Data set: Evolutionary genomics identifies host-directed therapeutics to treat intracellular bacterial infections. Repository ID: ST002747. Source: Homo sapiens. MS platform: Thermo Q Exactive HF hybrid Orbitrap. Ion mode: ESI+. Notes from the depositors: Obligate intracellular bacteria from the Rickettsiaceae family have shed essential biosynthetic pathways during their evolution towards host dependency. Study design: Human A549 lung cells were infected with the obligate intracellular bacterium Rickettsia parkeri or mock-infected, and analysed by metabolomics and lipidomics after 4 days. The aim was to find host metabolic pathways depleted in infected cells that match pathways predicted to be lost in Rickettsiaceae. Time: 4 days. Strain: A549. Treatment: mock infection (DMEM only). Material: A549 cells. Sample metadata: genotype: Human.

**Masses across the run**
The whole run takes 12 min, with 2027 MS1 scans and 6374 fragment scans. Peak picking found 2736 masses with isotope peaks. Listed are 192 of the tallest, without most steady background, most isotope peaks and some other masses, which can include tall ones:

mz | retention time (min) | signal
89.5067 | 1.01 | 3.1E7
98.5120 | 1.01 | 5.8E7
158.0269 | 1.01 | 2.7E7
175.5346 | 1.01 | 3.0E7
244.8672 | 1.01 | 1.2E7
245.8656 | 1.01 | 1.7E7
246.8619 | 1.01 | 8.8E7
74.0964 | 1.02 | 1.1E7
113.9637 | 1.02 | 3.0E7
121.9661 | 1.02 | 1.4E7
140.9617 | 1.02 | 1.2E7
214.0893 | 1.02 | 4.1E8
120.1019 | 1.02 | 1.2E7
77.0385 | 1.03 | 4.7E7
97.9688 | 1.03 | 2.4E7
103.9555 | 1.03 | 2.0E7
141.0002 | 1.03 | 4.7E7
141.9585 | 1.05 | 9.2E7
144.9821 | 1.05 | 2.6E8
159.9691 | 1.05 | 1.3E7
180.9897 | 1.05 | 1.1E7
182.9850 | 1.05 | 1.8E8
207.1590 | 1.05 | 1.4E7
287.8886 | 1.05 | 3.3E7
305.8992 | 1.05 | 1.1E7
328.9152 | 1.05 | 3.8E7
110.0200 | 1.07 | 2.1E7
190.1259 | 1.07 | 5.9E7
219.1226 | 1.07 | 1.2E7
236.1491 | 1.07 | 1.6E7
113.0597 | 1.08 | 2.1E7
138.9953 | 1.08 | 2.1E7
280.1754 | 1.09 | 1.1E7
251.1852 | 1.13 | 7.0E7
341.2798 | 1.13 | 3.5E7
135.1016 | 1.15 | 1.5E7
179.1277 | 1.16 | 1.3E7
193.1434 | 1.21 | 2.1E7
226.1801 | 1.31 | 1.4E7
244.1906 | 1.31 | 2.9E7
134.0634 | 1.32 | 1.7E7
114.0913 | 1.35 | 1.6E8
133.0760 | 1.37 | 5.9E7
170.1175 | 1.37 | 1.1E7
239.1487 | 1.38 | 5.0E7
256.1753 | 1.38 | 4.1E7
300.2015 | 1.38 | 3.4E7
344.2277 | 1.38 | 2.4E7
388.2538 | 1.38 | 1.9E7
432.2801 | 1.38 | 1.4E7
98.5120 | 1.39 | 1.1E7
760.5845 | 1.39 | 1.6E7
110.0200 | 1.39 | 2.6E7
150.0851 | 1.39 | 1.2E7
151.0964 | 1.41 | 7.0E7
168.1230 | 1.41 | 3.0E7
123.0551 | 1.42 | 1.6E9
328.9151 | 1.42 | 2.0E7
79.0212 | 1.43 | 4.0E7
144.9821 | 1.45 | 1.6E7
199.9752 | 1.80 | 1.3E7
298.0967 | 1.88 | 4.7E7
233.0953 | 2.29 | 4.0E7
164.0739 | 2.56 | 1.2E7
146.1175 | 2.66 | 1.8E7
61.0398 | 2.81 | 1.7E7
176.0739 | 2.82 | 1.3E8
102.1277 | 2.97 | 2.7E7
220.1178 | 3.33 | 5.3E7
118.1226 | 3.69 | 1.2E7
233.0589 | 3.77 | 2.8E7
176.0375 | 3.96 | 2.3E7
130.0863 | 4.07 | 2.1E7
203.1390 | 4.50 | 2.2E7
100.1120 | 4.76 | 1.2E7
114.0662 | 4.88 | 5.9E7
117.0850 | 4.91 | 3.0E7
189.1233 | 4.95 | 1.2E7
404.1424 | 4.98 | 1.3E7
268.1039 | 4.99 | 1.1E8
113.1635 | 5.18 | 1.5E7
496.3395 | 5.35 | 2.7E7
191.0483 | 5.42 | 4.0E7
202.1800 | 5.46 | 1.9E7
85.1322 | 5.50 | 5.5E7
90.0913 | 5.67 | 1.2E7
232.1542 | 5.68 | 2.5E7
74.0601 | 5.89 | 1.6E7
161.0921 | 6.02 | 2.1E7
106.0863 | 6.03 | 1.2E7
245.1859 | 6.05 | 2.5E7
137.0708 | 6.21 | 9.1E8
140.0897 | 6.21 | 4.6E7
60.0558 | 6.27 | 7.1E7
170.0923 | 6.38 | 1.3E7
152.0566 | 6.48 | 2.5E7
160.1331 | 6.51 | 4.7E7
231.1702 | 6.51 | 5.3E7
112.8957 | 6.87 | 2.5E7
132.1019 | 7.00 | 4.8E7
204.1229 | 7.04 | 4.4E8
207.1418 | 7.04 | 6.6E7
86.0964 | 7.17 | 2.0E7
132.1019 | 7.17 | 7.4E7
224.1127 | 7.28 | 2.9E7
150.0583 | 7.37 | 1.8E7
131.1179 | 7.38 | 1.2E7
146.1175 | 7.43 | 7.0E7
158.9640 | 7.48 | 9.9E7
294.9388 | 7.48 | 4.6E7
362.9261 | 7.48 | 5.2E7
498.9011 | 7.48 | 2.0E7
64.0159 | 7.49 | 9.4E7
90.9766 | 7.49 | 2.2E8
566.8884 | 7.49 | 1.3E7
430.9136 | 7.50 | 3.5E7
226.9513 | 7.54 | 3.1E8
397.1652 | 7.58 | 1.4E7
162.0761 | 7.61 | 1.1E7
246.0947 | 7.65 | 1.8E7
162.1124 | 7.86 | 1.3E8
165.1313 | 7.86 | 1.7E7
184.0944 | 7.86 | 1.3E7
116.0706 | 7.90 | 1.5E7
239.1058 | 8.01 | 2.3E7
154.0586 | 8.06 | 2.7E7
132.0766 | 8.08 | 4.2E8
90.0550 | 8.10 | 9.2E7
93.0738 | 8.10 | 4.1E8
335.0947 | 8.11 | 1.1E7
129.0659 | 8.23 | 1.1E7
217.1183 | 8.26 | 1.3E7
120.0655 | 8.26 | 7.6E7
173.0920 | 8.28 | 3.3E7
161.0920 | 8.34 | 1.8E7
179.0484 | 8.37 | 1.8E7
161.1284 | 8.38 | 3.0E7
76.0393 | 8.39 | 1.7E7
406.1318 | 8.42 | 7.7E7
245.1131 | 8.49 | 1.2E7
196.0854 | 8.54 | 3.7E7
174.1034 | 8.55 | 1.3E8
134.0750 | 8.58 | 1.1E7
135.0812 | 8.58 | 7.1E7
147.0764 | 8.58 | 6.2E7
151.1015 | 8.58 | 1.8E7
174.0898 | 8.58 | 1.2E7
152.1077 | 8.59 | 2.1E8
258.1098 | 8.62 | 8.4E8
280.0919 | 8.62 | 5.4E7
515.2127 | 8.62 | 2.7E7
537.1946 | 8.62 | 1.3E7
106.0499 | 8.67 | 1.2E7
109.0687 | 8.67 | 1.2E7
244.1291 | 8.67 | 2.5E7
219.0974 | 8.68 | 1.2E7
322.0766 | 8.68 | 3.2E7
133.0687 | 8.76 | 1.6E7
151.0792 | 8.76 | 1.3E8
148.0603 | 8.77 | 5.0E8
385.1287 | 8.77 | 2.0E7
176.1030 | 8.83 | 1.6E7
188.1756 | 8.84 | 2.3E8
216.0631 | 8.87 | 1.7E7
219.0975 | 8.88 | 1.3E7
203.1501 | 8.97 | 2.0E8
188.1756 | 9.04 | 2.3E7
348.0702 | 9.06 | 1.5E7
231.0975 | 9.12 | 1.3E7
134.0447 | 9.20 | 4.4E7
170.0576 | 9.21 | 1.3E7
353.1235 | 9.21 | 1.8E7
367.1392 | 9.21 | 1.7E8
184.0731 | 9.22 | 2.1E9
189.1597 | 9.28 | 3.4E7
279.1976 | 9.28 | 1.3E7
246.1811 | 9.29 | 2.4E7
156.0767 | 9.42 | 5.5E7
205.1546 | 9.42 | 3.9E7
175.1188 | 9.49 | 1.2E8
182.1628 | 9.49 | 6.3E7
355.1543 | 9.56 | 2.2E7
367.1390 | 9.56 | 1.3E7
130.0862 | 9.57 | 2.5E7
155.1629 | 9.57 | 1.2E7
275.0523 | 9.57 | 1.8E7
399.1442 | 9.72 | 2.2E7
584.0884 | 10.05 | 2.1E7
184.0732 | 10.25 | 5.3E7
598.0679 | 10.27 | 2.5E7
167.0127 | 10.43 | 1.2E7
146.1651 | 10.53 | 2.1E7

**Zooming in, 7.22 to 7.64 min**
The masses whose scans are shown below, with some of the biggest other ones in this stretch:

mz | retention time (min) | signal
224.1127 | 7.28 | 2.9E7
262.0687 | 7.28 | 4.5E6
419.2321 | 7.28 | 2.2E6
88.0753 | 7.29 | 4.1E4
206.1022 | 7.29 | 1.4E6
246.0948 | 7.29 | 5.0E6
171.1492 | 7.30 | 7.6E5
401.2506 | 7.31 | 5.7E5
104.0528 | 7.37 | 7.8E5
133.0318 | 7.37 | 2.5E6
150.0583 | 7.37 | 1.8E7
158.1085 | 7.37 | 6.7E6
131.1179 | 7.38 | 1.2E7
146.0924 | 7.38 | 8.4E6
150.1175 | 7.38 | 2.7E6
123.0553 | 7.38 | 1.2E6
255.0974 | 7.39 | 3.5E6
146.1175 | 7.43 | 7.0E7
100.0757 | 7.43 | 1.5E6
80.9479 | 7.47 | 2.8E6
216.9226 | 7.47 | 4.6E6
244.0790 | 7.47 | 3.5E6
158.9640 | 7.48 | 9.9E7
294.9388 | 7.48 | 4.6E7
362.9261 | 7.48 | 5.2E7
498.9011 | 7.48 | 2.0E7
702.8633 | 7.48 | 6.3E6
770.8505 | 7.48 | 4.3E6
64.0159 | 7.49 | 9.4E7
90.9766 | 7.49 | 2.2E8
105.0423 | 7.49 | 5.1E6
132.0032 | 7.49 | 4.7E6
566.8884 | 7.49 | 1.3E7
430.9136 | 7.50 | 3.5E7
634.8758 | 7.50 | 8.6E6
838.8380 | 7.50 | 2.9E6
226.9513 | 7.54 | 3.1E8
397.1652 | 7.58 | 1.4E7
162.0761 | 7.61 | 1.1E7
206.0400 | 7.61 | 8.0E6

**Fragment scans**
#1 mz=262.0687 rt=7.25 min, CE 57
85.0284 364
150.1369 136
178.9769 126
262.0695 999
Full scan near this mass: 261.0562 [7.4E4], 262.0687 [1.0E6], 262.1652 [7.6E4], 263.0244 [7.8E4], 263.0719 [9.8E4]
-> C8H17KNO6+; most likely C8H17NO6 as [M+K]+. No structure assigned. Another ion of the same compound would help confirm this. Estimated probability 0.93.
Fragment ions: m/z 262.0695 precursor; m/z 85.0284 C4H5O2+

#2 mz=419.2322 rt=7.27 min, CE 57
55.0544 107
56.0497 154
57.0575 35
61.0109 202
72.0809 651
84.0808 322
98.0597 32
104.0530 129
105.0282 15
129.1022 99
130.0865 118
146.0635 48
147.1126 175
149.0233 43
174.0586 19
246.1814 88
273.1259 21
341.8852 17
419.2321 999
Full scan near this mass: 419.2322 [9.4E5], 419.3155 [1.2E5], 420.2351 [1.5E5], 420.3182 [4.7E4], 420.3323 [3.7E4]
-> C18H35N4O5S+; most likely C18H34N4O5S as [M+H]+. No structure assigned. Estimated probability 0.98. Class: Polypeptides.
Fragment ions: m/z 419.2321 precursor; m/z 246.1814 C11H24N3O3+ (C7H11NO2S lost); m/z 149.0233 C8H5O3+; m/z 147.1126 C6H15N2O2+; m/z 146.0635 C6H12NOS+; m/z 130.0865 C6H12NO2+; m/z 129.1022 C6H13N2O+; m/z 104.0530 C4H10NS+; m/z 98.0597 C5H8NO+; m/z 84.0808 C5H10N+; m/z 72.0809 C4H10N+; m/z 61.0109 C2H5S+; m/z 56.0497 C3H6N+; m/z 55.0544 C4H7+
Possible structures for C18H34N4O5S [M+H]+ (probability): CSCCC(NC(C)=O)C(=O)NC(C(=O)NC(CCCCN)C(=O)O)C(C)C (in silico), p=22%; something else, p=78%

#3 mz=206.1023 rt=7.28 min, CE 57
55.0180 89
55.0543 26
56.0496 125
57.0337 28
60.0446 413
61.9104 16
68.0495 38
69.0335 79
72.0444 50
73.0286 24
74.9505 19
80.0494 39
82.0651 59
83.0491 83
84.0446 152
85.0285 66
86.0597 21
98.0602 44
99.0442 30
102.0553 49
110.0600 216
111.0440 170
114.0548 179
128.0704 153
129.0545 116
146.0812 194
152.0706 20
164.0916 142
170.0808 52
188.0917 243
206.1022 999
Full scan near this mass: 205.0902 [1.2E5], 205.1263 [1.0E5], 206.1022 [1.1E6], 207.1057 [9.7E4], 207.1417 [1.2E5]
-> The ion is C8H16NO5+. Estimated probability 1.00.
Fragment ions: m/z 206.1022 precursor; m/z 188.0917 C8H14NO4+ (H2O lost); m/z 170.0808 C8H12NO3+ (2 H2O lost); m/z 164.0916 C6H14NO4+ (C2H2O lost); m/z 152.0706 C8H10NO2+ (3 H2O lost); m/z 146.0812 C6H12NO3+ (C2H4O2 lost); m/z 129.0545 C6H9O3+ (C2H7NO2 lost); m/z 128.0704 C6H10NO2+ (C2H6O3 lost); m/z 114.0548 C5H8NO2+ (C3H8O3 lost); m/z 111.0440 C6H7O2+; m/z 110.0600 C6H8NO+; m/z 102.0553 C4H8NO2+ (C4H8O3 lost); m/z 99.0442 C5H7O2+ (C3H9NO3 lost); m/z 98.0602 C5H8NO+ (C3H8O4 lost); m/z 86.0597 C4H8NO+ (C4H8O4 lost); m/z 85.0285 C4H5O2+ (C4H11NO3 lost); m/z 84.0446 C4H6NO+ (C4H10O4 lost); m/z 83.0491 C5H7O+ (C3H9NO4 lost); m/z 82.0651 C5H8N+ (C3H8O5 lost); m/z 80.0494 C5H6N+; m/z 73.0286 C3H5O2+ (C5H11NO3 lost); m/z 72.0444 C3H6NO+ (C5H10O4 lost); m/z 69.0335 C4H5O+ (C4H11NO4 lost); m/z 68.0495 C4H6N+ (C4H10O5 lost); m/z 60.0446 C2H6NO+ (C6H10O4 lost); m/z 57.0337 C3H5O+ (C5H11NO4 lost); m/z 56.0496 C3H6N+ (C5H10O5 lost); m/z 55.0543 C4H7+ (C4H9NO5 lost); m/z 55.0180 C3H3O+ (C5H13NO4 lost)

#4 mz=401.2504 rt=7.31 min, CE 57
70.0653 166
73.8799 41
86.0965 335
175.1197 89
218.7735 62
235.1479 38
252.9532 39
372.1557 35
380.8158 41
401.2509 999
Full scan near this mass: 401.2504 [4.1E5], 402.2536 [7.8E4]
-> Low-mass fragments fit 86.0965 C5H12N+, 70.0653 C4H8N+. Commonly read as 86.0965 (leucine or isoleucine immonium), 70.0653 (proline immonium), though other structures fit. Formula: undetermined. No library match.

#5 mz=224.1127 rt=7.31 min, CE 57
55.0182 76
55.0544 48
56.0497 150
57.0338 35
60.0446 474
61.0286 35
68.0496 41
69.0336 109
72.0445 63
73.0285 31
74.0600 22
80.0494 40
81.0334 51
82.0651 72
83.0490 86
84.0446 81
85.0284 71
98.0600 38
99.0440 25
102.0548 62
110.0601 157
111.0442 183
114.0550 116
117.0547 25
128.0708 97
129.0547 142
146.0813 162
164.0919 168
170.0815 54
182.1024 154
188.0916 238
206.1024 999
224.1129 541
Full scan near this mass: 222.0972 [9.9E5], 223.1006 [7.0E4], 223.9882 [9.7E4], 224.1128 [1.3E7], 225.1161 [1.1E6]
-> Comes out with scan 1, and the two masses fit one molecule, C8H17NO6, as [M+K]+ there and [M+H]+ here. That would make the ion C8H18NO6+.
Fragment ions: m/z 224.1129 precursor; m/z 206.1024 C8H16NO5+ (H2O lost); m/z 188.0916 C8H14NO4+ (2 H2O lost); m/z 182.1024 C6H16NO5+ (C2H2O lost); m/z 170.0815 C8H12NO3+ (3 H2O lost); m/z 164.0919 C6H14NO4+ (C2H4O2 lost); m/z 146.0813 C6H12NO3+ (C2H6O3 lost); m/z 129.0547 C6H9O3+; m/z 128.0708 C6H10NO2+; m/z 114.0550 C5H8NO2+; m/z 111.0442 C6H7O2+; m/z 110.0601 C6H8NO+; m/z 102.0548 C4H8NO2+ (C4H10O4 lost); m/z 85.0284 C4H5O2+; m/z 84.0446 C4H6NO+; m/z 83.0490 C5H7O+; m/z 82.0651 C5H8N+; m/z 81.0334 C5H5O+; m/z 72.0445 C3H6NO+ (C5H12O5 lost); m/z 69.0336 C4H5O+; m/z 68.0496 C4H6N+; m/z 60.0446 C2H6NO+ (C6H12O5 lost); m/z 56.0497 C3H6N+ (C5H12O6 lost); m/z 55.0544 C4H7+ (C4H11NO6 lost); m/z 55.0182 C3H3O+
Possible structures for C8H17NO6 [M+H]+ (probability): N-(1,3,4,5,6-pentahydroxyhexan-2-yl)acetamide, CC(=O)NC(CO)C(O)C(O)C(O)CO, p=45%; N-[(2S,3R,4R,5R)-2,3,4,5,6-pentahydroxyhexyl]acetamide, CC(=O)NCC(O)C(O)C(O)C(O)CO, p=10%; CC(=O)NC(CO)C(O)C(CO)OCO, p=4%; something else, p=41%

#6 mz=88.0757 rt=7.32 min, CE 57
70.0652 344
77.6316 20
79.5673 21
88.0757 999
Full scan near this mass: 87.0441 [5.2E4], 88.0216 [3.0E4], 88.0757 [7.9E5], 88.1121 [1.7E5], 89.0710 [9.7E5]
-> C4H10NO+; most likely C4H9NO as [M+H]+. No structure assigned. This scan alone may not settle the call. Estimated probability 0.90.
Fragment ions: m/z 88.0757 precursor; m/z 70.0652 C4H8N+ (H2O lost)
Possible structures for C4H9NO [M+H]+ (probability): Isobutyramide, CC(C)C(N)=O, p=14%; 2-(1-Aziridinyl)ethanol, OCCN1CC1, p=4%; pyrrolidin-3-ol, OC1CCNC1, p=3%; something else, p=79%

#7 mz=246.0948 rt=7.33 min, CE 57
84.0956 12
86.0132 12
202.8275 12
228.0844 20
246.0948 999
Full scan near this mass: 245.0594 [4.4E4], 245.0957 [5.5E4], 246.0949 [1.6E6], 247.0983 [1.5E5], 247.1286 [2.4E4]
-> Elutes with scan 1, and together they fit one molecule, C8H17NO6, as [M+K]+ there and [M+Na]+ here. The ion is then C8H17NNaO6+.
Fragment ions: m/z 246.0948 precursor; m/z 228.0844 C8H15NNaO5+ (H2O lost)
Possible structures for C8H17NO6 [M+Na]+ (probability): N-(1,3,4,5,6-pentahydroxyhexan-2-yl)acetamide, CC(=O)NC(CO)C(O)C(O)C(O)CO, p=36%; something else, p=64%

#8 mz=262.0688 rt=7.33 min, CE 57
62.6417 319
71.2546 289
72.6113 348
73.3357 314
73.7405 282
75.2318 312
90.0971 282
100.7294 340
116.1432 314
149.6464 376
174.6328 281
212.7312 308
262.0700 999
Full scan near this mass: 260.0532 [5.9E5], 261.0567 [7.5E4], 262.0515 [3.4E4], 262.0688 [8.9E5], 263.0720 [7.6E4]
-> The ion is C8H17KNO6+. Another ion of the same compound would help confirm this. Much of the strong signal is not assigned to this ion.

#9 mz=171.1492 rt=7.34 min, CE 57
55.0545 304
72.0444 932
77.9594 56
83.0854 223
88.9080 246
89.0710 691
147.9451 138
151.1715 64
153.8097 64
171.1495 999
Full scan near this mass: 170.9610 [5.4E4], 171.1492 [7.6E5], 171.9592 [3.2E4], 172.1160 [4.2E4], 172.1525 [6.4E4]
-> Likely 3-Cyclohexyl-1,1-dimethylurea, CN(C)C(=O)NC1CCCCC1 (C9H18N2O, [M+H]+). Estimated probability 0.71.
Fragment ions: m/z 171.1495 precursor; m/z 89.0710 C3H9N2O+ (C6H10 lost); m/z 83.0854 C6H11+ (*C1CCCCC1); m/z 72.0444 C3H6NO+ (C6H13N lost); m/z 55.0545 C4H7+ (C5H12N2O lost)
Possible structures for C9H18N2O [M+H]+ (probability): 3-Cyclohexyl-1,1-dimethylurea, CN(C)C(=O)NC1CCCCC1, p=71%; something else, p=29%

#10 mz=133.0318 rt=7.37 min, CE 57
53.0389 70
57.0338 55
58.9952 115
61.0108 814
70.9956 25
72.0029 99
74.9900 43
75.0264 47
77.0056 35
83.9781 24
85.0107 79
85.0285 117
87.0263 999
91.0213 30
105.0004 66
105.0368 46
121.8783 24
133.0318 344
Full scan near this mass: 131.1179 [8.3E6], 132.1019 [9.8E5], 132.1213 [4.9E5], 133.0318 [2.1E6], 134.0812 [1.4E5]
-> The ion is C5H9O2S+. Estimated probability 1.00.
Fragment ions: m/z 133.0318 precursor; m/z 105.0368 C4H9OS+ (CO lost); m/z 105.0004 C3H5O2S+ (C2H4 lost); m/z 87.0263 C4H7S+ (CH2O2 lost); m/z 85.0285 C4H5O2+ (CH4S lost); m/z 85.0107 C4H5S+ (CH4O2 lost); m/z 75.0264 C3H7S+ (C2H2O2 lost); m/z 74.9900 C2H3OS+ (C3H6O lost); m/z 61.0108 C2H5S+ (C3H4O2 lost); m/z 58.9952 C2H3S+ (C3H6O2 lost); m/z 57.0338 C3H5O+ (C2H4OS lost); m/z 53.0389 C4H5+ (CH4O2S lost)

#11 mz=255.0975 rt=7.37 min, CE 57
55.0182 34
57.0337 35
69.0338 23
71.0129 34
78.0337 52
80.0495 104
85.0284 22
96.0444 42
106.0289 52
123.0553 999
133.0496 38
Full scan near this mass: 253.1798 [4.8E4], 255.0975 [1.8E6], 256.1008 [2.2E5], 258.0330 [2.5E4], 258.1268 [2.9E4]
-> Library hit: Nicotinamide riboside; C11H15N2O5; [M]+; NC(=O)c1ccc[n+](C2OC(CO)C(O)C2O)c1.
Fragment ions: m/z 123.0553 C6H7N2O+ (C5H8O4 lost); m/z 106.0289 C6H4NO+ (C5H11NO4 lost); m/z 96.0444 C5H6NO+ (C6H9NO4 lost); m/z 85.0284 C4H5O2+ (C7H10N2O3 lost); m/z 80.0495 C5H6N+ (C6H9NO5 lost); m/z 78.0337 C5H4N+ (C6H11NO5 lost); m/z 71.0129 C3H3O2+ (C8H12N2O3 lost); m/z 69.0338 C4H5O+ (C7H10N2O4 lost); m/z 57.0337 C3H5O+ (C8H10N2O4 lost); m/z 55.0182 C3H3O+

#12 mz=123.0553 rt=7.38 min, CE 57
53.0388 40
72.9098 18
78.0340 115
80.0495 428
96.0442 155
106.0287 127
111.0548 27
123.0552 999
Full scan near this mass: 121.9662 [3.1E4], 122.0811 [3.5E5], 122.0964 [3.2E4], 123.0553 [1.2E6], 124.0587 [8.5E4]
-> The ion is C6H7N2O+. Estimated probability 1.00. Class: Pyridines and derivatives.
Fragment ions: m/z 123.0552 precursor; m/z 106.0287 C6H4NO+ (NH3 lost); m/z 96.0442 C5H6NO+ (HCN lost); m/z 80.0495 C5H6N+ (HNCO lost); m/z 78.0340 C5H4N+ (CH3NO lost); m/z 53.0388 C4H5+ (C2H2N2O lost)

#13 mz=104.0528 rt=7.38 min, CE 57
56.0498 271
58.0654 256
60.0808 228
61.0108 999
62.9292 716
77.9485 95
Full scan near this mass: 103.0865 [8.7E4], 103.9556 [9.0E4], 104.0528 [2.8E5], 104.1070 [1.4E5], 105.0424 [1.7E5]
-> The ion is C4H10NS+. Possibly formed in the source. Estimated probability 1.00.
Fragment ions: m/z 61.0108 C2H5S+ (C2H5N lost); m/z 60.0808 C3H10N+ (CS lost); m/z 58.0654 C3H8N+ (CH2S lost); m/z 56.0498 C3H6N+ (CH4S lost)

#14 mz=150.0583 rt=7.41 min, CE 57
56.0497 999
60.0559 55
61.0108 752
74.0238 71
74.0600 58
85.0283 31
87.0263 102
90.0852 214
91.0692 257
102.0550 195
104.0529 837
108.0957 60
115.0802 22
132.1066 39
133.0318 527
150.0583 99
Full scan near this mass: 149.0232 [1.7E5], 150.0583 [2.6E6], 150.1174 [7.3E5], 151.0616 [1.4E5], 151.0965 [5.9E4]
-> Methionine, C5H11NO2S, [M+H]+, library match (level 2). SMILES CSCCC(N)C(=O)O.
Fragment ions: m/z 150.0583 precursor; m/z 133.0318 C5H9O2S+ (NH3 lost); m/z 104.0529 C4H10NS+ (CH2O2 lost); m/z 102.0550 C4H8NO2+ (CH4S lost); m/z 87.0263 C4H7S+ (CH5NO2 lost); m/z 85.0283 C4H5O2+; m/z 74.0600 C3H8NO+ (C2H4OS lost); m/z 74.0238 C2H4NO2+ (C3H8S lost); m/z 61.0108 C2H5S+ (C3H7NO2 lost); m/z 56.0497 C3H6N+ (C2H6O2S lost)

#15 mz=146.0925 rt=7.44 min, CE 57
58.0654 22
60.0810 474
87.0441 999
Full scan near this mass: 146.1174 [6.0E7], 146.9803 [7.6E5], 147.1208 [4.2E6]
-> The ion is C5H12N3O2+. Estimated probability 1.00.
Fragment ions: m/z 87.0441 C4H7O2+ (CH5N3 lost); m/z 60.0810 C3H10N+ (C2H2N2O2 lost)
Possible structures for C5H11N3O2 [M+H]+ (probability): 4-guanidinobutanoic acid, NC(N)=NCCCC(=O)O, p=26%; something else, p=74%

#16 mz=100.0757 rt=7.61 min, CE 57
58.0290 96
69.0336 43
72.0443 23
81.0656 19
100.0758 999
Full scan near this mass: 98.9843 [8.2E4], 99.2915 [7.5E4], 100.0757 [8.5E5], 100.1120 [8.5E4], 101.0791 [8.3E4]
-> C5H10NO+; most likely C5H9NO as [M+H]+. No structure assigned. Estimated probability 0.72.
Fragment ions: m/z 100.0758 precursor; m/z 72.0443 C3H6NO+ (C2H4 lost); m/z 69.0336 C4H5O+ (CH5N lost); m/z 58.0290 C2H4NO+ (C3H6 lost)
Possible structures (probability): Methyl 4-aminobutyrate, COC(=O)CCCN as [M+H-H2O]+, p=12%; N-methylcyclopropanecarboxamide, CNC(=O)C1CC1 as [M+H]+, p=7%; something else, p=81%

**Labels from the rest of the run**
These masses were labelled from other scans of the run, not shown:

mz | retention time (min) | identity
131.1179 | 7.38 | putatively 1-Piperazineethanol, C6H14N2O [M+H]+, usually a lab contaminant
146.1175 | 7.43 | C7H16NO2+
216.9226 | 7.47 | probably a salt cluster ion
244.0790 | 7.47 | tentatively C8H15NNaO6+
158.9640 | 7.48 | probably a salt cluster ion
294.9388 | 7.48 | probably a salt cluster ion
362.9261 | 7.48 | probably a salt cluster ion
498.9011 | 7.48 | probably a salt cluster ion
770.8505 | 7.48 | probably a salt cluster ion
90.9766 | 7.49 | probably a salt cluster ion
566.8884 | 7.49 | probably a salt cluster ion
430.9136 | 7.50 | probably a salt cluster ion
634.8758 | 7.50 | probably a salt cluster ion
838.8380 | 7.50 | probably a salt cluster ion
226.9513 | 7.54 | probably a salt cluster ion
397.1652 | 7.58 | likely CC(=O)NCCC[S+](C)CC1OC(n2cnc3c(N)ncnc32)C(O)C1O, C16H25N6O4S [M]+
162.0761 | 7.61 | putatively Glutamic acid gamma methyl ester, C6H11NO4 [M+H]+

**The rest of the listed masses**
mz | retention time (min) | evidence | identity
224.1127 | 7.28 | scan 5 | probably C8H17NO6 [M+H]+
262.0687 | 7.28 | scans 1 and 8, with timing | probably [M+K]+ of the molecule that gives 224.1127 (C8H17NO6)
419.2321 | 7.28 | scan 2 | probably C18H34N4O5S [M+H]+
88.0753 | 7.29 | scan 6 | probably C4H9NO [M+H]+
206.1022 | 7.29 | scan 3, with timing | probably [M+H-H2O]+ of the molecule that gives 224.1127 (C8H17NO6)
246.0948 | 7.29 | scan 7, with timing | probably [M+Na]+ of the molecule that gives 224.1127 (C8H17NO6)
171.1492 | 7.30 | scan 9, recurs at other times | likely 3-Cyclohexyl-1,1-dimethylurea, C9H18N2O [M+H]+ (perhaps background, or a peak's tail)
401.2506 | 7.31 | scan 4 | no label
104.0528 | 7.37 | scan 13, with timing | C4H10NS+, probably an in-source fragment of the molecule that gives 150.0583 (putatively Methionine)
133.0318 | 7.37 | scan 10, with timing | probably [M+H-NH3]+ of the molecule that gives 150.0583 (putatively Methionine)
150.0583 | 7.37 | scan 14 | putatively Methionine, C5H11NO2S [M+H]+
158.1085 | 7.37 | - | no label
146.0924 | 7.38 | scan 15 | C5H12N3O2+
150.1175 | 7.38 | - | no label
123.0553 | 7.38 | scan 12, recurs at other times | C6H7N2O+ (perhaps background, or a peak's tail)
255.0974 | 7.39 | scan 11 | putatively Nicotinamide riboside, C11H15N2O5 [M]+
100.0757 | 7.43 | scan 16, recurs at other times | probably C5H9NO [M+H]+ (perhaps background, or a peak's tail)
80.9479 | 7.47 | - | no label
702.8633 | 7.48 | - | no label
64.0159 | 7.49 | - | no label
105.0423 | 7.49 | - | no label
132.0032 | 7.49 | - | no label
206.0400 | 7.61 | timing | probably [M+2Na-H]+ of the molecule that gives 162.0761 (putatively Glutamic acid gamma methyl ester)

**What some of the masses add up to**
- At 7.28 min, 4 masses probably come from one molecule, C8H17NO6: 224.1127 [M+H]+, 246.0948 [M+Na]+, 262.0687 [M+K]+ and 206.1022 [M+H-H2O]+.
- At 7.37 min, 3 masses probably come from one molecule, putatively Methionine (C5H11NO2S): 150.0583 [M+H]+, 133.0318 [M+H-NH3]+ and 104.0528 fragment.
- At 7.61 min, 2 masses probably come from one molecule, putatively Glutamic acid gamma methyl ester (C6H11NO4): 162.0761 [M+H]+ and 206.0400 [M+2Na-H]+.